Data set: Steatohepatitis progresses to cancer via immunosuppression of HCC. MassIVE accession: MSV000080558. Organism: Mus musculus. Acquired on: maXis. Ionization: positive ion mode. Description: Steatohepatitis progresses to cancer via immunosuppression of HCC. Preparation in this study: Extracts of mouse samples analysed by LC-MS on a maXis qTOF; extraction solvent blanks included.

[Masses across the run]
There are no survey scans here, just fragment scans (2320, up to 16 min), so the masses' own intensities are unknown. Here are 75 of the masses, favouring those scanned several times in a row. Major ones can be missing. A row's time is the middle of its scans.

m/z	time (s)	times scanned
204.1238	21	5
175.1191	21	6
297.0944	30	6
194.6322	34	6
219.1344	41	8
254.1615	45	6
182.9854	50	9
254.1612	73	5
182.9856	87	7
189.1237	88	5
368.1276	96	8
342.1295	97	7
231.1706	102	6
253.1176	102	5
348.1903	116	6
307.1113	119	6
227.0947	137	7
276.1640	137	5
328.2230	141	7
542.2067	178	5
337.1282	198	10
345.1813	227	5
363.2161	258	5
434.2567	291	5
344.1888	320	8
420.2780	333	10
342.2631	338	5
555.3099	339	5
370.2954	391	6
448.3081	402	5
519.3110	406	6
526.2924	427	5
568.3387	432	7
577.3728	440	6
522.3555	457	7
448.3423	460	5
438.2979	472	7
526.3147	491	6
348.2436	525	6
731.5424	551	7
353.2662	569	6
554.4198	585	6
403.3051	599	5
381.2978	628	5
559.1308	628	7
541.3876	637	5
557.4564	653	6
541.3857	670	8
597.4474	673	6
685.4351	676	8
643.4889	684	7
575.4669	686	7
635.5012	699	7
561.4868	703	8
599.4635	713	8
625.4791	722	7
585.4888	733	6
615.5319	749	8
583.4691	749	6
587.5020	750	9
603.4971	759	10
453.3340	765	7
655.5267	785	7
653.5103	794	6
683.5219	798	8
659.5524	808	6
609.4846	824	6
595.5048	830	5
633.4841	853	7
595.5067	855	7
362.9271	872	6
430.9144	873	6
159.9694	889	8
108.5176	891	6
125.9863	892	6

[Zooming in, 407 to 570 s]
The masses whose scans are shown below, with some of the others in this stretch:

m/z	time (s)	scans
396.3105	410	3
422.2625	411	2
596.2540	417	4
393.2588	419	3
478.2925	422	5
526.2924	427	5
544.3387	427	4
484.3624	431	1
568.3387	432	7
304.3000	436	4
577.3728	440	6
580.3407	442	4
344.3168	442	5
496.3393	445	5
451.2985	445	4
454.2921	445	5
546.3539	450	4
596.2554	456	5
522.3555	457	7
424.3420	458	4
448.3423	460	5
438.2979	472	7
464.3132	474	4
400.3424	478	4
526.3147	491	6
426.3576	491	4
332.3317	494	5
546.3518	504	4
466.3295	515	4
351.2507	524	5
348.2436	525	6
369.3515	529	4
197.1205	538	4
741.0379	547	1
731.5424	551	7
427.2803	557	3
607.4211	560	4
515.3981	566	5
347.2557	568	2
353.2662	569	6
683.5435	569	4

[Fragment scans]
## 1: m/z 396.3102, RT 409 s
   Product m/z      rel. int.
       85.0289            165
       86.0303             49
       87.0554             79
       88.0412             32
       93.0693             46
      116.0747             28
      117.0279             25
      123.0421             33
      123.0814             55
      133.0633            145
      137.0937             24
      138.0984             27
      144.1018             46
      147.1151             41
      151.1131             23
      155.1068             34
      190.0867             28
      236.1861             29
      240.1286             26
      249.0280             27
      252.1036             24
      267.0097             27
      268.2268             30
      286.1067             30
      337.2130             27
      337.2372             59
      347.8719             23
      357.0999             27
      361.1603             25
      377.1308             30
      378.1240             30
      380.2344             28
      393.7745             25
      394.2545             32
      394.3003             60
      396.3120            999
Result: Fragments are those of a acylcarnitine. Mass fits CAR 16:2, C23H41NO4, as [M+H]+.

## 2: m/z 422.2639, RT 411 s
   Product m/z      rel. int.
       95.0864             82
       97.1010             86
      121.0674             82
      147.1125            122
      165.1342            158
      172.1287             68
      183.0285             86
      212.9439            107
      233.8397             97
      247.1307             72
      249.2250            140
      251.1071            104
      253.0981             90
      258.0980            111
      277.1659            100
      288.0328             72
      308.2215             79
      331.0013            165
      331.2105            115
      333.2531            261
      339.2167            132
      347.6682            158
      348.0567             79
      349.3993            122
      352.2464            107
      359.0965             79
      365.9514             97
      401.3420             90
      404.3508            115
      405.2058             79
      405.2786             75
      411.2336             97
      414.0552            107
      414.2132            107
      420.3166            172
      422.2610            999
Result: Ion formula probably C20H37N3NaO5+. Another ion of the same compound would help confirm this.

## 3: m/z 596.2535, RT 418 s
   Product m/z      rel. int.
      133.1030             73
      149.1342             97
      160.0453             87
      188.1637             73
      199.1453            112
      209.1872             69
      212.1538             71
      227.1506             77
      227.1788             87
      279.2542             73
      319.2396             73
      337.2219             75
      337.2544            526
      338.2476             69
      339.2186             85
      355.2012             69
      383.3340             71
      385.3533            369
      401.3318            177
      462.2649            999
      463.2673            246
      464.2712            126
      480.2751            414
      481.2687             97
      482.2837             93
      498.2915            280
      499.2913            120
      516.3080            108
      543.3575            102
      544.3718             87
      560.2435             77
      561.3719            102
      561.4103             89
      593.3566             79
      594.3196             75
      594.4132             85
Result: Ion formula C26H46NO10S2+; adduct and structure open. (p = 0.92). Class: Steroids and steroid derivatives.
Ranked candidates for C26H45NO10S2 [M+H]+: 3-Sulfocholyltaurine, CC(CCC(=O)NCCS(=O)(=O)O)C1CCC2C3C(O)CC4CC(OS(=O)(=O)O)CCC4(C)C3CC(O)C12C, p=0.20; CC(CCC(=O)NCCS(=O)(=O)O)C1CCC2C3C(OS(=O)(=O)O)CC4CC(O)CCC4(C)C3CC(O)C12C, p=0.03; CC(CCC(=O)NCCS(=O)(=O)O)C1CCC2C3C(OS(=O)(=O)O)C(O)C4CC(O)CCC4(C)C3CCC12C, p=0.03; none of these, p=0.74

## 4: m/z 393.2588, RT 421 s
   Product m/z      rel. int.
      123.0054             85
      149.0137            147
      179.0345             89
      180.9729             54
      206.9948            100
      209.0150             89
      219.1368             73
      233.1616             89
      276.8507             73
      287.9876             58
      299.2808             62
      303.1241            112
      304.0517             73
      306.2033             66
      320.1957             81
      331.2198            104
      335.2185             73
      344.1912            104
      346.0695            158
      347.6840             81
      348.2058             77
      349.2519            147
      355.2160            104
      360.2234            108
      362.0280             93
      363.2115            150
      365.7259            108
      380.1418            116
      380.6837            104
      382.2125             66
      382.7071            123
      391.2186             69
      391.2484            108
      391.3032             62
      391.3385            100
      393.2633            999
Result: Ion formula probably C21H38NaO5+. A better scan would help confirm this. Some main peaks are unassigned, so the spectrum may be mixed.

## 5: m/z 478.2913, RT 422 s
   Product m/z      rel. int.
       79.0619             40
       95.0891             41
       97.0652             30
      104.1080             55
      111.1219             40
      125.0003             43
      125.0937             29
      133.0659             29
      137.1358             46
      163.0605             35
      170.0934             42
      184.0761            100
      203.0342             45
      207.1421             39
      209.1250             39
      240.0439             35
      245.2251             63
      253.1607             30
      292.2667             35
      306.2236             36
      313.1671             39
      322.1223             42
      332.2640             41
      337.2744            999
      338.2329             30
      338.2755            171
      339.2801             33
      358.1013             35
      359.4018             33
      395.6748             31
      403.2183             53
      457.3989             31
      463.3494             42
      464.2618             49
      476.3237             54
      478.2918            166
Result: Ion formula C23H45NO7P+; adduct and structure open. (p = 0.96)

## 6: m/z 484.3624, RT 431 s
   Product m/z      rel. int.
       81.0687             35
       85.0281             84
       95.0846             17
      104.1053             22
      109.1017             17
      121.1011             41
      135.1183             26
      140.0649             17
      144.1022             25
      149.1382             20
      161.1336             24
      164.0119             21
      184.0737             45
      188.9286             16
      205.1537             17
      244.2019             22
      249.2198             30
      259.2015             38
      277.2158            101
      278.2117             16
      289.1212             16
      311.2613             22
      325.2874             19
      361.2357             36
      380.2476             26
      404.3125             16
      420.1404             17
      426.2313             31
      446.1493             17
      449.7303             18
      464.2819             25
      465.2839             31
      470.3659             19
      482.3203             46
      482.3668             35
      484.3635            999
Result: Fragment formulas: 277.2158 C18H29O2+, 121.1011 C9H13+, 85.0281 C4H5O2+. Fragments are those of a acylcarnitine. Mass fits CAR 20:2;O2, C27H49NO6, as [M+H]+.

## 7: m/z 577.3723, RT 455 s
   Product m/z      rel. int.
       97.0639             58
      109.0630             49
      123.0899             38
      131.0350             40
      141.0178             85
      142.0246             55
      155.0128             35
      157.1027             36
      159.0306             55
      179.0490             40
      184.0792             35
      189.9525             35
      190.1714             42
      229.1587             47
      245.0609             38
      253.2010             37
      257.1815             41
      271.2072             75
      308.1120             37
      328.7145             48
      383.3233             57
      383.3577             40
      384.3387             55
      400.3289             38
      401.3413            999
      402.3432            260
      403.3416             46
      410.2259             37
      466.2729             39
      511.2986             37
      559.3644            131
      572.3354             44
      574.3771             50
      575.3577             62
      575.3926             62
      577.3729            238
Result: Assigned ions: 559.3644 C33H51O7+, 401.3413 C27H45O2+, 271.2072 C19H27O+, 141.0178 C6H5O4+, 109.0630 C7H9O+, 97.0639 C6H9O+. Ion formula probably C33H53O8+. (p = 0.63)

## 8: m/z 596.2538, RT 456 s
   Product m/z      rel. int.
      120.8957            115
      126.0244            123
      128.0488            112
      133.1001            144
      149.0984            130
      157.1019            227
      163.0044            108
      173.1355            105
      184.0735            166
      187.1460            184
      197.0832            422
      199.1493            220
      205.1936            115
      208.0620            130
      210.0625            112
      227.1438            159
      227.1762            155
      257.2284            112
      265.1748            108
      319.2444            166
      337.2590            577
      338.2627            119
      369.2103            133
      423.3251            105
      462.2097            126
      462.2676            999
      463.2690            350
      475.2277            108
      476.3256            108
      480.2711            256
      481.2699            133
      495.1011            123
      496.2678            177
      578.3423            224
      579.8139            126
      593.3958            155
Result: Fragments: 197.0832 C7H17O4S+, 157.1019 C12H13+. Ion formula probably C26H46NO10S2+. (p = 0.58).
Ranked candidates for C26H45NO10S2 [M+H]+: 3-Sulfocholyltaurine, CC(CCC(=O)NCCS(=O)(=O)O)C1CCC2C3C(O)CC4CC(OS(=O)(=O)O)CCC4(C)C3CC(O)C12C, p=0.20; CC(CCC(=O)NCCS(=O)(=O)O)C1CCC2C3C(OS(=O)(=O)O)CC4CC(O)CCC4(C)C3CC(O)C12C, p=0.07; CC(CCC(=O)NCCS(=O)(=O)O)C1CCC2C3C(OS(=O)(=O)O)C(O)C4CC(O)CCC4(C)C3CCC12C, p=0.05; none of these, p=0.68

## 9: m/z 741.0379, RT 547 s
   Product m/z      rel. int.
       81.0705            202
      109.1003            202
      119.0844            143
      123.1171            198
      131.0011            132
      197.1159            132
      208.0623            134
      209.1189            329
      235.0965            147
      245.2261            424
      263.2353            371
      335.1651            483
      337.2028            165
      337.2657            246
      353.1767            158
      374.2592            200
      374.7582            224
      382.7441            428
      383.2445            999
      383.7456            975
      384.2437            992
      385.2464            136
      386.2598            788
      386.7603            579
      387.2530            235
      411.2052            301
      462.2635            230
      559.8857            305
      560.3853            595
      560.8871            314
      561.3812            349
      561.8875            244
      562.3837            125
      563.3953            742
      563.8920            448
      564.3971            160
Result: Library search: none. Formula: undetermined. By mass alone: 123.1171 C9H15+, 81.0705 C6H9+.

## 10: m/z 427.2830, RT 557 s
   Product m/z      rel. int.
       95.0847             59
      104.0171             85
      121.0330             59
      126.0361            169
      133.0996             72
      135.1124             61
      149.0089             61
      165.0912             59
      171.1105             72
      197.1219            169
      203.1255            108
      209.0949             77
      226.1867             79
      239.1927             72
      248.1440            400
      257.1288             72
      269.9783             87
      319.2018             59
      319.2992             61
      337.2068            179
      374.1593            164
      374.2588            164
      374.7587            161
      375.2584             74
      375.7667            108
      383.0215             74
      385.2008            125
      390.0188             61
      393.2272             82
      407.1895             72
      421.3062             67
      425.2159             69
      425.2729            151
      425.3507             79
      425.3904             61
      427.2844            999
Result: Ion formula C25H40NaO4+; adduct and structure open. Another ion of the same compound would help confirm this. Some main peaks are unassigned, so the spectrum may be mixed.

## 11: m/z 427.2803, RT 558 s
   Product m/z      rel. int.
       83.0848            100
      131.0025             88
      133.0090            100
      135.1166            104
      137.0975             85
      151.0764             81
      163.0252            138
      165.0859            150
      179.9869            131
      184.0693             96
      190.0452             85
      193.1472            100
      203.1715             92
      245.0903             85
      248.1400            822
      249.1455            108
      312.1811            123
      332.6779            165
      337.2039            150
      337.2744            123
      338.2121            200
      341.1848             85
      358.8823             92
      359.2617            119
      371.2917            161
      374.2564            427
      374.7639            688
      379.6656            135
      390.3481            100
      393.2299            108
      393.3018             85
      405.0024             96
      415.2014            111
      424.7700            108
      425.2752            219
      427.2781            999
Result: Ion formula C25H40NaO4+; adduct and structure open. Another ion of the same compound would help confirm this.

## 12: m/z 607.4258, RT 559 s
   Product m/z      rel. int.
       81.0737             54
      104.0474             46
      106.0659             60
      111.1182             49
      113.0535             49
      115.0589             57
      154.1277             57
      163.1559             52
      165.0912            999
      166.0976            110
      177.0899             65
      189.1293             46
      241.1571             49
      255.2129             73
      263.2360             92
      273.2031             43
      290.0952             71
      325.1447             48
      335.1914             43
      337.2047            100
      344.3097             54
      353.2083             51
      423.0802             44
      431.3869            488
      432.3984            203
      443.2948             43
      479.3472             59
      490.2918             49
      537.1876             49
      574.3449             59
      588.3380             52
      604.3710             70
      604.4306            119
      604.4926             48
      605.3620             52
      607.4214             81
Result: Ion formula probably C35H59O8+. A better scan would help confirm this. (p = 0.89)

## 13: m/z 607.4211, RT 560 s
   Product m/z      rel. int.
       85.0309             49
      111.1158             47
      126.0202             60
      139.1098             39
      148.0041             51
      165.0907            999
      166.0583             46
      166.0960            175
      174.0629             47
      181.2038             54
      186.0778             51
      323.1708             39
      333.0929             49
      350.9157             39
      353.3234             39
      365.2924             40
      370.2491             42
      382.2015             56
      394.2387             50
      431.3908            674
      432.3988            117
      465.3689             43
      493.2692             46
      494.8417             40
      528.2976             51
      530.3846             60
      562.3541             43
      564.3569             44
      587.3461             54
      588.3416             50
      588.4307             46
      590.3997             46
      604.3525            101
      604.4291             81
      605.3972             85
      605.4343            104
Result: Assigned ions: 465.3689 C32H49O2+, 431.3908 C29H51O2+, 165.0907 C10H13O2+, 111.1158 C8H15+. Ion formula probably C35H59O8+. (p = 0.81)

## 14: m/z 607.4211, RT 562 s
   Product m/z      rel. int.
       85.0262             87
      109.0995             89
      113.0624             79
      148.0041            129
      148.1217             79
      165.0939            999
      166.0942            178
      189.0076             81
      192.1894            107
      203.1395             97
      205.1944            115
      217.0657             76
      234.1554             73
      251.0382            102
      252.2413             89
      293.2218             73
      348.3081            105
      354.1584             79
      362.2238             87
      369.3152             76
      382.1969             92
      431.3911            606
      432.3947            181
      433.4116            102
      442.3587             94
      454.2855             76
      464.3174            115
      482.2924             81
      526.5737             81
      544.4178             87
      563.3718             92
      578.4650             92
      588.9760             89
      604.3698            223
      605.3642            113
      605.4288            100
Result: Ion formula probably C35H59O8+. A better scan would help confirm this. Some main peaks are unassigned, so the spectrum may be mixed.

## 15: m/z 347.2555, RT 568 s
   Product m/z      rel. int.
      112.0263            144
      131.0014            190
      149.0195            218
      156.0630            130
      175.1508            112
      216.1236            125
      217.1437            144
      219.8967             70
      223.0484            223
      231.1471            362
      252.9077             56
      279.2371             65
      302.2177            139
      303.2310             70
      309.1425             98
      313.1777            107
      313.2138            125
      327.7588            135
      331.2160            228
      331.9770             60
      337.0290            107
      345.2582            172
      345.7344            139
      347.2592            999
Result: Ion formula probably C22H35O3+. A better scan would help confirm this. Some main peaks are unassigned, so the spectrum may be mixed.

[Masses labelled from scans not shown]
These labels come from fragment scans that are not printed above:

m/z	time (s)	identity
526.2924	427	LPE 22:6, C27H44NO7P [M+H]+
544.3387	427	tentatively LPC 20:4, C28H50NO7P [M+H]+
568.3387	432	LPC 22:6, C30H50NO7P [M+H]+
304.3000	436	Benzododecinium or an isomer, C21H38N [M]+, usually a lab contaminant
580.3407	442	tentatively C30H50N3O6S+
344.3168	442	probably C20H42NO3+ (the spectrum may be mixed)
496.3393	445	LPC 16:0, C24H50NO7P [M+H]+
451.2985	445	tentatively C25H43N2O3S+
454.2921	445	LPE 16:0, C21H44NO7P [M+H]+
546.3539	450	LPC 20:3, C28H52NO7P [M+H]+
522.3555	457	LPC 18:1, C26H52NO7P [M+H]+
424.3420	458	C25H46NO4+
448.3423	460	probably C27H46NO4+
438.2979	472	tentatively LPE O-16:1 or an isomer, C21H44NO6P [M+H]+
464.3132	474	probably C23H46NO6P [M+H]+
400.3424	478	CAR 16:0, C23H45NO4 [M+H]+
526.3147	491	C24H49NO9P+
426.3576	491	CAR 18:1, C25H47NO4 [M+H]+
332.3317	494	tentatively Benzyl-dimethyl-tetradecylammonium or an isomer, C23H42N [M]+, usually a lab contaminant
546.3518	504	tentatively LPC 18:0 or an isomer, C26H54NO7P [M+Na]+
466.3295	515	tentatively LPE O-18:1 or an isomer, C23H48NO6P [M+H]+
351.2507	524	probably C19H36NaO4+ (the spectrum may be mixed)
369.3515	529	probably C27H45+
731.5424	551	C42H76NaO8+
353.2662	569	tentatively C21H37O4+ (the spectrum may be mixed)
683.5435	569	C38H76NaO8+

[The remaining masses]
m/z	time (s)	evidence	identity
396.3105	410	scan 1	CAR 16:2, C23H41NO4 [M+H]+
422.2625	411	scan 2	tentatively C20H37N3NaO5+
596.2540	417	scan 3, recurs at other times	C26H46NO10S2+ (perhaps background, or a peak's tail)
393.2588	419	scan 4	tentatively C21H38NaO5+ (the spectrum may be mixed)
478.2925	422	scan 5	C23H45NO7P+
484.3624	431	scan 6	CAR 20:2;O2, C27H49NO6 [M+H]+
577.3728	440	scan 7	tentatively C33H53O8+
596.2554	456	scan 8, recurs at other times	tentatively C26H46NO10S2+ (perhaps background, or a peak's tail)
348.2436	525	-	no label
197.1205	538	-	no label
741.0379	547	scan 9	no label
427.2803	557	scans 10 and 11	probably C25H40NaO4+ (the spectrum may be mixed)
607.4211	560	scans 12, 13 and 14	tentatively C35H59O8+
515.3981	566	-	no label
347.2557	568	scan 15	tentatively C22H35O3+ (the spectrum may be mixed)